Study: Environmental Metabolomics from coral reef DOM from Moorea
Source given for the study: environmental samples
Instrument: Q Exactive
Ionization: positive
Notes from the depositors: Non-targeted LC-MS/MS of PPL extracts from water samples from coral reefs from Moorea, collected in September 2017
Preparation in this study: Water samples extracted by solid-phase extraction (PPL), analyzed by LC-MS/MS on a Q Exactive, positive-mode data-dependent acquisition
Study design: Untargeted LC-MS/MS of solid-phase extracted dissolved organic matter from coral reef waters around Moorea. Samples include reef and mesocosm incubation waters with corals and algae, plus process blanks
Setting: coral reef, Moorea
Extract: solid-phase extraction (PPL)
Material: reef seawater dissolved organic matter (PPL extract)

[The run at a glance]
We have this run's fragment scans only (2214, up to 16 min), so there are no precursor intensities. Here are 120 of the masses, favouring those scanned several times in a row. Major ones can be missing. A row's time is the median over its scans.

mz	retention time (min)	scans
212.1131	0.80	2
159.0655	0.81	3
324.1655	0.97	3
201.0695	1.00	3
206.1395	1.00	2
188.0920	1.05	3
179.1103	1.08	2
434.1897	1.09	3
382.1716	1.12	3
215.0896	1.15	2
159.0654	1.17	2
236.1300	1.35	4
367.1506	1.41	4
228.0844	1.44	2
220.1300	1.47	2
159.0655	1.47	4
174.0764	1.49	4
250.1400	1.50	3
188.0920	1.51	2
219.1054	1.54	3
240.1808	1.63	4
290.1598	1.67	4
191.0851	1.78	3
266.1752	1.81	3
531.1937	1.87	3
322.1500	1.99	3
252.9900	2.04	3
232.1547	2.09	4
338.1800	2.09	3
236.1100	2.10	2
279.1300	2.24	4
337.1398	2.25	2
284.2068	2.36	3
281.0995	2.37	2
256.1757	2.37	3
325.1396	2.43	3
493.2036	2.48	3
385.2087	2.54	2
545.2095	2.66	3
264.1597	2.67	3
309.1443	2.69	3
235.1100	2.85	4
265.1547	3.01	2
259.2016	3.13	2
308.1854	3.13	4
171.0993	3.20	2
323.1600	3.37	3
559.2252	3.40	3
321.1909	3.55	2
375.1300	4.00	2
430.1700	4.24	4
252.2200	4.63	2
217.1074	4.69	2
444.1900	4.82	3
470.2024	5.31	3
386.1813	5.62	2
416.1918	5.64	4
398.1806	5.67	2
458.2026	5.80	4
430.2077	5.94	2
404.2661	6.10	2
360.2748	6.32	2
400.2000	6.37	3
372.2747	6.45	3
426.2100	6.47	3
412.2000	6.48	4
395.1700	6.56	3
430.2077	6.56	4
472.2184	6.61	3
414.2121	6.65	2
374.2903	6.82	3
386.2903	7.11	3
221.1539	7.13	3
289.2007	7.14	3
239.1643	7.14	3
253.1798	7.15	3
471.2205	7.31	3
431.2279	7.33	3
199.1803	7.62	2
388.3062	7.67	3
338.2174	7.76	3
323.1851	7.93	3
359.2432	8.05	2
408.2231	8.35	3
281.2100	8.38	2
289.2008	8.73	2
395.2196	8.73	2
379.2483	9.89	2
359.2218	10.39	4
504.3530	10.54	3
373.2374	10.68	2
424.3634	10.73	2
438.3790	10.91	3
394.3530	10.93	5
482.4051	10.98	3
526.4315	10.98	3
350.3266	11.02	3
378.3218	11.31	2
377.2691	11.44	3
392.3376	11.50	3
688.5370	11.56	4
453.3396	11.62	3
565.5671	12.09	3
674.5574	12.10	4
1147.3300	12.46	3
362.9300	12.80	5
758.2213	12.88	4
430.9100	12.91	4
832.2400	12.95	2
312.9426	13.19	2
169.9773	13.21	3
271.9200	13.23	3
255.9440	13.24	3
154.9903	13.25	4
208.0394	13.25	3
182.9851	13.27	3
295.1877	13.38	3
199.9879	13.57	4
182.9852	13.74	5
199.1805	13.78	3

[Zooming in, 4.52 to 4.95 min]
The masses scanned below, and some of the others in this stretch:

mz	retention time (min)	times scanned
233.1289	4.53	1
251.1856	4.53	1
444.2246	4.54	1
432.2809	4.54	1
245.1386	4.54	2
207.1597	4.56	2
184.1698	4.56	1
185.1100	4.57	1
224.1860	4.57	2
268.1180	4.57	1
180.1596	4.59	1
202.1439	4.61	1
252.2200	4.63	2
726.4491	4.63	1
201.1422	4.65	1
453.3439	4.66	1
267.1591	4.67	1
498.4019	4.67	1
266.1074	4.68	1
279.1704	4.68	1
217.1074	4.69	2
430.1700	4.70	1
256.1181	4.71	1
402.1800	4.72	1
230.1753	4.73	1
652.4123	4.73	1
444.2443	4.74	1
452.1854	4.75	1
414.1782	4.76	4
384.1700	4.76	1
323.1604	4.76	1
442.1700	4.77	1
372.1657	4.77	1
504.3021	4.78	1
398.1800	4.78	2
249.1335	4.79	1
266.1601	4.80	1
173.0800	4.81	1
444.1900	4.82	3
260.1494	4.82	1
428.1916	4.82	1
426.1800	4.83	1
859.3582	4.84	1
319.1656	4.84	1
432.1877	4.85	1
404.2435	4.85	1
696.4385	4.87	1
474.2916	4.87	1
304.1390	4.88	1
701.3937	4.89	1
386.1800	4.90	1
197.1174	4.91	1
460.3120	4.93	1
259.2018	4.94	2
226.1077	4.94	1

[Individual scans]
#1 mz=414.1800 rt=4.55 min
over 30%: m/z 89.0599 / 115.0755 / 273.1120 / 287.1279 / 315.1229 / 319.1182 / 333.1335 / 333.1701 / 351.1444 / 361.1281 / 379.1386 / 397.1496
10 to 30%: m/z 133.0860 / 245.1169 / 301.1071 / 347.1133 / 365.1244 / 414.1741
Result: Small ions: 133.0860 C6H13O3+, 115.0755 C6H11O2+, 89.0599 C4H9O2+.

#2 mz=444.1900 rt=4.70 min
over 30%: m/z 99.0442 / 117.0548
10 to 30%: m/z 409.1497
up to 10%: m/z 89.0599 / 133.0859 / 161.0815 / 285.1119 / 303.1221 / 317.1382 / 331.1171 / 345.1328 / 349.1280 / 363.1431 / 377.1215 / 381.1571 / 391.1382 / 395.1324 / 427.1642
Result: Ranked ion formulas (unconfirmed): C19H31N3O7P+, score 0.55. The first would be C19H30N3O7P as [M+H]+. If C19H31N3O7P+: assigned product ions: 381.1571 C18H26N2O5P+, 161.0815 C7H13O4+, 117.0548 C5H9O3+, 99.0442 C5H7O2+, 89.0599 C4H9O2+.

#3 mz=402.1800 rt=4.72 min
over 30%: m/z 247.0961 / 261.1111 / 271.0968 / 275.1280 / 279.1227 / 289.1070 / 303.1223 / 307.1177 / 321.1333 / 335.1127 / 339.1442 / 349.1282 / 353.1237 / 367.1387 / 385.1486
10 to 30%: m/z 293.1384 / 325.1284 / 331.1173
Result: Likely calcium adduct ion: CaC17H32NO7+. Confidence 0.85.

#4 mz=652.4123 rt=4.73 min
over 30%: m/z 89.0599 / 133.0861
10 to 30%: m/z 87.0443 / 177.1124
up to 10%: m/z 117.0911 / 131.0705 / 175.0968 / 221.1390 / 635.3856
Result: C28H58O15, [M+NH4]+: HO-PEG14-OH or an isomer (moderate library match). OCCOCCOCCOCCOCCOCCOCCOCCOCCOCCOCCOCCOCCOCCO.
Peak formulas, by exact mass:
87.0443: C4H7O2+
89.0599: C4H9O2+
117.0911: C6H13O2+
131.0705: C6H11O3+
133.0861: C6H13O3+
175.0968: C8H15O4+
177.1124: C8H17O4+
221.1390: C10H21O5+
635.3856: C28H59O15+ (loss of NH3)

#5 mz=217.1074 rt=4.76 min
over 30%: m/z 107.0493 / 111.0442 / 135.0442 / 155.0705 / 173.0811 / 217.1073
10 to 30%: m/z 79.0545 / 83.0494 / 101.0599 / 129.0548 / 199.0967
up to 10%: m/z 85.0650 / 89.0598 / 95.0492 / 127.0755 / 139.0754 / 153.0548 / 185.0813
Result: Composition C10H17O5+; not identified further. May be an in-source fragment. Confidence 0.99.
Peak formulas, by exact mass:
79.0545: C6H7+ (loss of C4H10O5)
83.0494: C5H7O+ (loss of C5H10O4)
89.0598: C4H9O2+ (loss of C6H8O3)
95.0492: C6H7O+ (loss of C4H10O4)
101.0599: C5H9O2+ (loss of C5H8O3)
107.0493: C7H7O+
111.0442: C6H7O2+ (loss of C4H10O3)
127.0755: C7H11O2+ (loss of C3H6O3)
129.0548: C6H9O3+ (loss of C4H8O2)
135.0442: C8H7O2+
139.0754: C8H11O2+ (loss of C2H6O3)
153.0548: C8H9O3+
155.0705: C8H11O3+ (loss of C2H6O2)
173.0811: C8H13O4+ (loss of C2H4O)
185.0813: C9H13O4+ (loss of CH4O)
199.0967: C10H15O4+ (loss of H2O)
217.1073: C10H17O5+ (precursor)

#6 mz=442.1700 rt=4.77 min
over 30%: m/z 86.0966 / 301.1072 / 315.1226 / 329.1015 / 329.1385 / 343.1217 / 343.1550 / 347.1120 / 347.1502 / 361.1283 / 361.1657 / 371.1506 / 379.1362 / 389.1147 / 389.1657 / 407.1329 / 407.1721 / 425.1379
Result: Composition C20H28NO10+; not identified further. Confidence 0.99.
Peak formulas, by exact mass:
301.1072: C17H17O5+
315.1226: C18H19O5+
329.1015: C18H17O6+
329.1385: C19H21O5+
347.1120: C18H19O7+
347.1502: C19H23O6+ (loss of CH5NO4)
361.1283: C19H21O7+
407.1329: C20H23O9+ (loss of H2O + NH3)

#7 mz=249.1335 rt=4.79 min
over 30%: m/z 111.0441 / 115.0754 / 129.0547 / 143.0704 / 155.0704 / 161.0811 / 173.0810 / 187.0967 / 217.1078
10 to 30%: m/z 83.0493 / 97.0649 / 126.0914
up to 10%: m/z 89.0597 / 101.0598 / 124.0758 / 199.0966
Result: Likely formula C11H20O6 ([M+H]+, ion C11H21O6+). Confidence 0.99.
Chance of each structure for C11H20O6 [M+H]+:
6-O-[2-(2-hydroxyethoxy)ethyl] 1-O-methyl hexanedioate, COC(=O)CCCCC(=O)OCCOCCO (in silico) (13%)
O=C(O)CCCCCC(=O)OCCOCCO (in silico) (4%)
other (83%)
Peak formulas, by exact mass:
83.0493: C5H7O+ (loss of C6H14O5)
97.0649: C6H9O+ (loss of C5H12O5)
101.0598: C5H9O2+ (loss of C6H12O4)
111.0441: C6H7O2+
115.0754: C6H11O2+ (loss of C5H10O4)
129.0547: C6H9O3+ (loss of C5H12O3)
143.0704: C7H11O3+ (loss of C4H10O3)
155.0704: C8H11O3+
161.0811: C7H13O4+ (loss of C4H8O2)
173.0810: C8H13O4+ (loss of C3H8O2)
187.0967: C9H15O4+ (loss of C2H6O2)
199.0966: C10H15O4+
217.1078: C10H17O5+ (loss of CH4O)

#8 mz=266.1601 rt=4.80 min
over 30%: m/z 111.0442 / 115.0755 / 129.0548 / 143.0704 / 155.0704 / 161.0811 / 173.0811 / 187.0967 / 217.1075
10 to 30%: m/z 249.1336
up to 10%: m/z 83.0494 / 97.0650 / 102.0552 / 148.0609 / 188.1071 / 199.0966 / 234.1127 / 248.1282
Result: Appears at about the same time as scan 7, and the two masses fit one molecule, C11H20O6, as [M+H]+ there and [M+NH4]+ here. The ion is then C11H24NO6+.
Peak formulas, by exact mass:
83.0494: C5H7O+
97.0650: C6H9O+
111.0442: C6H7O2+
115.0755: C6H11O2+ (loss of C5H13NO4)
129.0548: C6H9O3+
143.0704: C7H11O3+
155.0704: C8H11O3+
161.0811: C7H13O4+ (loss of C4H11NO2)
173.0811: C8H13O4+
187.0967: C9H15O4+
199.0966: C10H15O4+
217.1075: C10H17O5+
249.1336: C11H21O6+ (loss of NH3)

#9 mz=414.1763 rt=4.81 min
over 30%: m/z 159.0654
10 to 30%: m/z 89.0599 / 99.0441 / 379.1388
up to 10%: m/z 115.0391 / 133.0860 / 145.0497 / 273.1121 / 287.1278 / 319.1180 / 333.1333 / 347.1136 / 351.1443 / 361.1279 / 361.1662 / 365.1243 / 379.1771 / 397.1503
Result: Likely formula C19H24O9 ([M+NH4]+, ion C19H28NO9+). Confidence 0.90.
Peak formulas, by exact mass:
89.0599: C4H9O2+
99.0441: C5H7O2+
115.0391: C5H7O3+
133.0860: C6H13O3+
145.0497: C6H9O4+
159.0654: C7H11O4+
273.1121: C16H17O4+
287.1278: C17H19O4+
319.1180: C17H19O6+
333.1333: C18H21O6+
347.1136: C18H19O7+
351.1443: C18H23O7+ (loss of CH5NO2)
361.1279: C19H21O7+ (loss of 2 H2O + NH3)
365.1243: C18H21O8+
379.1388: C19H23O8+ (loss of H2O + NH3)
397.1503: C19H25O9+ (loss of NH3)

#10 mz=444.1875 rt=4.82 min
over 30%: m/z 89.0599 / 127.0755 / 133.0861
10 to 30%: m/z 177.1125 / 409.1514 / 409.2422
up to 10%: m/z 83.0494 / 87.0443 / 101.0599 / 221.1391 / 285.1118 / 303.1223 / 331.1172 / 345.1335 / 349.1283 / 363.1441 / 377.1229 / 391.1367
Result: Likely formula C20H26O10 ([M+NH4]+, ion C20H30NO10+). Confidence 0.94.
Peak formulas, by exact mass:
83.0494: C5H7O+
87.0443: C4H7O2+
89.0599: C4H9O2+
101.0599: C5H9O2+
127.0755: C7H11O2+
133.0861: C6H13O3+
177.1125: C8H17O4+
221.1391: C10H21O5+
285.1118: C17H17O4+
303.1223: C17H19O5+
331.1172: C18H19O6+
345.1335: C19H21O6+
349.1283: C18H21O7+
363.1441: C19H23O7+
377.1229: C19H21O8+

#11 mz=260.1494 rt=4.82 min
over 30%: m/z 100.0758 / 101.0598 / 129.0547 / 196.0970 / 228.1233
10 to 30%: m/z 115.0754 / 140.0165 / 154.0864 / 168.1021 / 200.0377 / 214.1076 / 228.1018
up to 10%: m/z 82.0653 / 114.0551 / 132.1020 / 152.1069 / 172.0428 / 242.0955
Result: Likely formula C12H21NO5 ([M+H]+, ion C12H22NO5+). Confidence 0.98.
Peak formulas, by exact mass:
82.0653: C5H8N+ (loss of C7H14O5)
100.0758: C5H10NO+ (loss of C7H12O4)
101.0598: C5H9O2+ (loss of C7H13NO3)
114.0551: C5H8NO2+ (loss of C7H14O3)
115.0754: C6H11O2+ (loss of C6H11NO3)
129.0547: C6H9O3+ (loss of C6H13NO2)
132.1020: C6H14NO2+ (loss of C6H8O3)
152.1069: C9H14NO+ (loss of C3H8O4)
154.0864: C8H12NO2+ (loss of C4H10O3)
168.1021: C9H14NO2+ (loss of C3H8O3)
196.0970: C10H14NO3+
214.1076: C10H16NO4+ (loss of C2H6O)
228.1233: C11H18NO4+ (loss of CH4O)

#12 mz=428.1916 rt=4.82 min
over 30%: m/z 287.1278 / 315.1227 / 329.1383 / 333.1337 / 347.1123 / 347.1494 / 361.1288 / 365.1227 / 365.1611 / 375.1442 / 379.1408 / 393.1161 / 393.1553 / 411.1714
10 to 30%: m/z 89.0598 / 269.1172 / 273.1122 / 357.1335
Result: Likely formula C20H26O9 ([M+NH4]+, ion C20H30NO9+). Confidence 0.96.
Peak formulas, by exact mass:
89.0598: C4H9O2+
269.1172: C17H17O3+
287.1278: C17H19O4+
315.1227: C18H19O5+
329.1383: C19H21O5+
333.1337: C18H21O6+
347.1123: C18H19O7+
347.1494: C19H23O6+
357.1335: C20H21O6+
361.1288: C19H21O7+
365.1227: C18H21O8+
375.1442: C20H23O7+ (loss of 2 H2O + NH3)
393.1553: C20H25O8+ (loss of H2O + NH3)

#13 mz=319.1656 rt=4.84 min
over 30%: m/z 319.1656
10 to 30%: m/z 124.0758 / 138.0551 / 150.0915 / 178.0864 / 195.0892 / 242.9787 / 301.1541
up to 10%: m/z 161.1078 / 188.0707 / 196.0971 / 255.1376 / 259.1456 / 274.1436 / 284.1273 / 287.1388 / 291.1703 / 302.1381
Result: Likely formula C17H22N2O4 ([M+H]+, ion C17H23N2O4+). Confidence 0.81.
Peak formulas, by exact mass:
124.0758: C7H10NO+ (loss of C10H13NO3)
138.0551: C7H8NO2+ (loss of C10H15NO2)
150.0915: C9H12NO+ (loss of C8H11NO3)
161.1078: C10H13N2+ (loss of C7H10O4)
178.0864: C10H12NO2+ (loss of C7H11NO2)
188.0707: C11H10NO2+ (loss of C6H13NO2)
195.0892: C10H13NO3+•
196.0971: C10H14NO3+ (loss of C7H9NO)
274.1436: C16H20NO3+ (loss of CH3NO)
287.1388: C16H19N2O3+ (loss of CH4O)
291.1703: C16H23N2O3+ (loss of CO)
301.1541: C17H21N2O3+ (loss of H2O)
302.1381: C17H20NO4+ (loss of NH3)
319.1656: C17H23N2O4+ (precursor)

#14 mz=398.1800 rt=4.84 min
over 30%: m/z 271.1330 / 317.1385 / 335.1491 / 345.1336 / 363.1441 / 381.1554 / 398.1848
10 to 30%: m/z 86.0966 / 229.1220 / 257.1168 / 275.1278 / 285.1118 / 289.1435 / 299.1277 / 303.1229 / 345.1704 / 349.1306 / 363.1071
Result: Mass differences fit H2O + NH3 to 363.1441. Ranked ion formulas (unconfirmed): C19H28NO8+, score 0.60. If C19H28NO8+: assigned product ions: 381.1554 C19H25O8+, 363.1441 C19H23O7+, 345.1336 C19H21O6+, 335.1491 C18H23O6+, 317.1385 C18H21O5+, 303.1229 C17H19O5+, 299.1277 C18H19O4+, 289.1435 C17H21O4+, 285.1118 C17H17O4+, 275.1278 C16H19O4+, 271.1330 C17H19O3+, 257.1168 C16H17O3+, 229.1220 C15H17O2+.

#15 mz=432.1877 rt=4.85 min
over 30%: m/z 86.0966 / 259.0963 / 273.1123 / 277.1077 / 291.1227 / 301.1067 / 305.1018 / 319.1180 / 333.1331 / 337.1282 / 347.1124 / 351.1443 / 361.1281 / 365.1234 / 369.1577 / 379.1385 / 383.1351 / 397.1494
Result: Composition C19H30NO10+; not identified further. Confidence 0.95.
Peak formulas, by exact mass:
273.1123: C16H17O4+
291.1227: C16H19O5+
301.1067: C17H17O5+
305.1018: C16H17O6+
319.1180: C17H19O6+
333.1331: C18H21O6+
337.1282: C17H21O7+
347.1124: C18H19O7+
351.1443: C18H23O7+
361.1281: C19H21O7+
365.1234: C18H21O8+
379.1385: C19H23O8+ (loss of 2 H2O + NH3)
383.1351: C18H23O9+
397.1494: C19H25O9+ (loss of H2O + NH3)

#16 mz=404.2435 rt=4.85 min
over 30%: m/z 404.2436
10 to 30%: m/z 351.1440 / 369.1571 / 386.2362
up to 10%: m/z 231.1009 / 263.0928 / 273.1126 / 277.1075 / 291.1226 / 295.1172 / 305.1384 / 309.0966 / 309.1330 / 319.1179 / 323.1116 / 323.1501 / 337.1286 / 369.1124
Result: No annotation.

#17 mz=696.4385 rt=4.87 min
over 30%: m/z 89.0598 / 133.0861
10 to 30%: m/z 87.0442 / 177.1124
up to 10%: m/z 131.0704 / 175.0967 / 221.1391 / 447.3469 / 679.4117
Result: Likely HO-PEG15-OH, OCCOCCOCCOCCOCCOCCOCCOCCOCCOCCOCCOCCOCCOCCOCCO (C30H62O16, [M+NH4]+). Confidence 0.89. Likely class: Organooxygen compounds.
Chance of each structure for C30H62O16 [M+NH4]+:
HO-PEG15-OH, OCCOCCOCCOCCOCCOCCOCCOCCOCCOCCOCCOCCOCCOCCOCCO (89%)
other (11%)
Peak formulas, by exact mass:
87.0442: C4H7O2+
89.0598: C4H9O2+
131.0704: C6H11O3+
133.0861: C6H13O3+
177.1124: C8H17O4+

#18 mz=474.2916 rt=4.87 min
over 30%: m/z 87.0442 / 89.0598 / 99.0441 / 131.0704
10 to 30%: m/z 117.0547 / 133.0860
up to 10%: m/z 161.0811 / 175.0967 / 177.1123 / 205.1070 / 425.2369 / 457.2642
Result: Likely formula C20H40O11 ([M+NH4]+, ion C20H44NO11+). Confidence 0.98.
Chance of each structure for C20H40O11 [M+NH4]+:
COC(=O)CCOCCOCCOCCOCCOCCOCCOCCOCCO (45%)
other (55%)
Peak formulas, by exact mass:
87.0442: C4H7O2+
89.0598: C4H9O2+
99.0441: C5H7O2+
117.0547: C5H9O3+
131.0704: C6H11O3+
133.0860: C6H13O3+
161.0811: C7H13O4+
175.0967: C8H15O4+
177.1123: C8H17O4+
457.2642: C20H41O11+ (loss of NH3)

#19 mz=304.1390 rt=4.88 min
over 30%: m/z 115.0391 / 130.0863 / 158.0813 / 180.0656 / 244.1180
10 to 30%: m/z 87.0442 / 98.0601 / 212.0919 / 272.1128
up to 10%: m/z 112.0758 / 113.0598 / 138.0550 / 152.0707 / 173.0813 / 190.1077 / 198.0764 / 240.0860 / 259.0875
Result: Likely formula C13H21NO7 ([M+H]+, ion C13H22NO7+). Confidence 0.98.
Peak formulas, by exact mass:
87.0442: C4H7O2+
98.0601: C5H8NO+
115.0391: C5H7O3+ (loss of C8H15NO4)
130.0863: C6H12NO2+ (loss of C7H10O5)
138.0550: C7H8NO2+ (loss of C6H14O5)
152.0707: C8H10NO2+ (loss of C5H12O5)
158.0813: C7H12NO3+ (loss of C6H10O4)
173.0813: C8H13O4+ (loss of C5H9NO3)
190.1077: C8H16NO4+ (loss of C5H6O3)
198.0764: C9H12NO4+ (loss of C4H10O3)
212.0919: C10H14NO4+ (loss of C3H8O3)
244.1180: C11H18NO5+ (loss of C2H4O2)
272.1128: C12H18NO6+ (loss of CH4O)

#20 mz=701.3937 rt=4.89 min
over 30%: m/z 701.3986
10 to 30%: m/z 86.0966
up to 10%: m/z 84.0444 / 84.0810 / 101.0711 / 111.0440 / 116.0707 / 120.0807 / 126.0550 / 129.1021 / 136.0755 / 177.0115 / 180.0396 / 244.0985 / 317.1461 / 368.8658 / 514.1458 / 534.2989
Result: Elutes with scan 17, and together they fit one molecule, C30H62O16, as [M+NH4]+ there and [M+Na]+ here. Going by this scan only: Small ions: 136.0755 C8H10NO+, 129.1021 C6H13N2O+, 126.0550 C6H8NO2+, 120.0807 C8H10N+, 116.0707 C5H10NO2+, 111.0440 C6H7O2+, 101.0711 C4H9N2O+, 86.0966 C5H12N+, 84.0810 C5H10N+, 84.0444 C4H6NO+.

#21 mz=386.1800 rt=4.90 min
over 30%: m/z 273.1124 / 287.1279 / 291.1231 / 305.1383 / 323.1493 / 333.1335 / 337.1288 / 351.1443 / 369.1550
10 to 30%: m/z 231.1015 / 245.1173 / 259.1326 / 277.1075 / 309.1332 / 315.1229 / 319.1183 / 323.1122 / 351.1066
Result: Likely formula C18H24O8 ([M+NH4]+, ion C18H28NO8+). Confidence 0.99.
Peak formulas, by exact mass:
245.1173: C15H17O3+
259.1326: C16H19O3+
273.1124: C16H17O4+
277.1075: C15H17O5+
287.1279: C17H19O4+
291.1231: C16H19O5+
305.1383: C17H21O5+
309.1332: C16H21O6+ (loss of C2H7NO2)
315.1229: C18H19O5+
319.1183: C17H19O6+
323.1122: C16H19O7+
323.1493: C17H23O6+ (loss of CH5NO2)
333.1335: C18H21O6+ (loss of 2 H2O + NH3)
337.1288: C17H21O7+
351.1443: C18H23O7+ (loss of H2O + NH3)
369.1550: C18H25O8+ (loss of NH3)

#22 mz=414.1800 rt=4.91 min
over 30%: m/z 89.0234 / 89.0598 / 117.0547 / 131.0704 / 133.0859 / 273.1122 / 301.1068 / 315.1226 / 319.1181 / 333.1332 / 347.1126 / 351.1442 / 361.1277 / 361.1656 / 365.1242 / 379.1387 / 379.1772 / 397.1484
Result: Likely metal adduct ion. Confidence 0.67.

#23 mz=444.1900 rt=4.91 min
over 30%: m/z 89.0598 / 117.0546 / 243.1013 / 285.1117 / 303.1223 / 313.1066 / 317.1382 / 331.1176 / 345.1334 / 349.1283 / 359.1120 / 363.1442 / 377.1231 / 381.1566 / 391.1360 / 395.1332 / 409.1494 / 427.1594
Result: Small ions: 117.0546 C5H9O3+, 89.0598 C4H9O2+.

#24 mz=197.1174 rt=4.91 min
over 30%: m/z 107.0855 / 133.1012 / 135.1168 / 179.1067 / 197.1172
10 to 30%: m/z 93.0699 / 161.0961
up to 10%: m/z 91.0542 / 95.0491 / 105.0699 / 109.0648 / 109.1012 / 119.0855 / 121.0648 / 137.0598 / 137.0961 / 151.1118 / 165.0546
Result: Level 2: Loliolide | C11H16O3 | [M+H]+ | CC1(C)CC(O)CC2(C)OC(=O)C=C12.
Peak formulas, by exact mass:
91.0542: C7H7+ (loss of C4H10O3)
93.0699: C7H9+ (loss of C4H8O3)
95.0491: C6H7O+ (loss of C5H10O2)
105.0699: C8H9+ (loss of C3H8O3)
107.0855: C8H11+ (loss of C3H6O3)
109.0648: C7H9O+ (loss of C4H8O2)
109.1012: C8H13+ (loss of C3H4O3)
119.0855: C9H11+ (loss of C2H6O3)
121.0648: C8H9O+ (loss of C3H8O2)
133.1012: C10H13+ (loss of CH2O2 + H2O)
135.1168: C10H15+ (loss of CH2O3)
137.0598: C8H9O2+ (loss of C3H8O)
137.0961: C9H13O+ (loss of C2H4O2)
151.1118: C10H15O+ (loss of CH2O2)
161.0961: C11H13O+ (loss of 2 H2O)
179.1067: C11H15O2+ (loss of H2O)
197.1172: C11H17O3+ (precursor)

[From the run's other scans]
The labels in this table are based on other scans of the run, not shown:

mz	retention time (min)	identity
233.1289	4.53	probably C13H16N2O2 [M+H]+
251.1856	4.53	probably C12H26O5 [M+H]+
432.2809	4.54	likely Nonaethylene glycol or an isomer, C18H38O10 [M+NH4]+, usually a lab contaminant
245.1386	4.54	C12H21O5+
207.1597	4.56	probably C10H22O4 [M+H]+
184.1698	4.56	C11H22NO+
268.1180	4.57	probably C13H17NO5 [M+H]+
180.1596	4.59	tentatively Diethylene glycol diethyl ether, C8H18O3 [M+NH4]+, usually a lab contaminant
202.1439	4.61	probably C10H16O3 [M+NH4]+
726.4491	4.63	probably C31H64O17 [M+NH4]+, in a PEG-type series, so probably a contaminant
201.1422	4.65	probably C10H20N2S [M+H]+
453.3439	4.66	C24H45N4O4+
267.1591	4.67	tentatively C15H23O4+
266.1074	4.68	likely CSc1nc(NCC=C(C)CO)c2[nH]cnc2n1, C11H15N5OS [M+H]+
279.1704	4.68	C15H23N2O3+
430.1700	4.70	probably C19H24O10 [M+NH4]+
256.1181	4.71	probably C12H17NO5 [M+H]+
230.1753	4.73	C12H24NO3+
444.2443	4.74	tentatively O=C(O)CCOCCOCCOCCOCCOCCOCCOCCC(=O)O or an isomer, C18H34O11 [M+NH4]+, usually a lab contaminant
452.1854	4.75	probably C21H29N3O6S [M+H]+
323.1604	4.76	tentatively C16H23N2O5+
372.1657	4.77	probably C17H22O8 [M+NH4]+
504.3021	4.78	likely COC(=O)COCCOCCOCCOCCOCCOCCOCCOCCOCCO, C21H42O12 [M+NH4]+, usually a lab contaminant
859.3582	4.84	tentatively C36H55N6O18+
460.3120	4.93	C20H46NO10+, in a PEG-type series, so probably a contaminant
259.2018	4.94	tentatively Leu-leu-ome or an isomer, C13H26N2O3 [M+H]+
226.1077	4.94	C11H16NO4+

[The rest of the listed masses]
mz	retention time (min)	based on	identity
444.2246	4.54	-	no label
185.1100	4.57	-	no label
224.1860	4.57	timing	probably [M+NH4]+ of the molecule that gives 207.1597 (C10H22O4)
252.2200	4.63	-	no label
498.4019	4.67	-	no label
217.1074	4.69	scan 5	C10H17O5+
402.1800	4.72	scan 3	probably a calcium adduct ion
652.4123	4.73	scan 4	tentatively HO-PEG14-OH or an isomer, C28H58O15 [M+NH4]+, usually a lab contaminant
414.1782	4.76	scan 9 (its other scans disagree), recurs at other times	probably C19H24O9 [M+NH4]+ (perhaps background, or a peak's tail)
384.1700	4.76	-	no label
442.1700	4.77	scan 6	C20H28NO10+
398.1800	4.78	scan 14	no label
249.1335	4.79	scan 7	probably C11H20O6 [M+H]+
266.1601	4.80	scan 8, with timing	probably [M+NH4]+ of the molecule that gives 249.1335 (C11H20O6)
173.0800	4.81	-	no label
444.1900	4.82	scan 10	probably C20H26O10 [M+NH4]+
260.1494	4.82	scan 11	probably C12H21NO5 [M+H]+
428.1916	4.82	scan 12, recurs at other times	probably C20H26O9 [M+NH4]+ (perhaps background, or a peak's tail)
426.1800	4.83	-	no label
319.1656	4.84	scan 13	probably C17H22N2O4 [M+H]+
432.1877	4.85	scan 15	C19H30NO10+
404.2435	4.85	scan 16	no label
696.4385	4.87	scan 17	likely HO-PEG15-OH, C30H62O16 [M+NH4]+, usually a lab contaminant
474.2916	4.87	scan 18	probably C20H40O11 [M+NH4]+, in a PEG-type series, so probably a contaminant
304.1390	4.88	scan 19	probably C13H21NO7 [M+H]+
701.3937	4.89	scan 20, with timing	probably [M+Na]+ of the molecule that gives 696.4385 (likely HO-PEG15-OH), usually a lab contaminant
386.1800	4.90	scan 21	probably C18H24O8 [M+NH4]+
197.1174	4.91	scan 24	putatively Loliolide, C11H16O3 [M+H]+

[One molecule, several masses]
- At 4.56 min, 2 masses probably come from one molecule, C10H22O4: 207.1597 [M+H]+ and 224.1860 [M+NH4]+.
- At 4.79 min, 2 masses probably come from one molecule, C11H20O6: 249.1335 [M+H]+ and 266.1601 [M+NH4]+.
- At 4.87 min, 2 masses probably come from one molecule, likely HO-PEG15-OH (C30H62O16), usually a lab contaminant: 696.4385 [M+NH4]+ and 701.3937 [M+Na]+.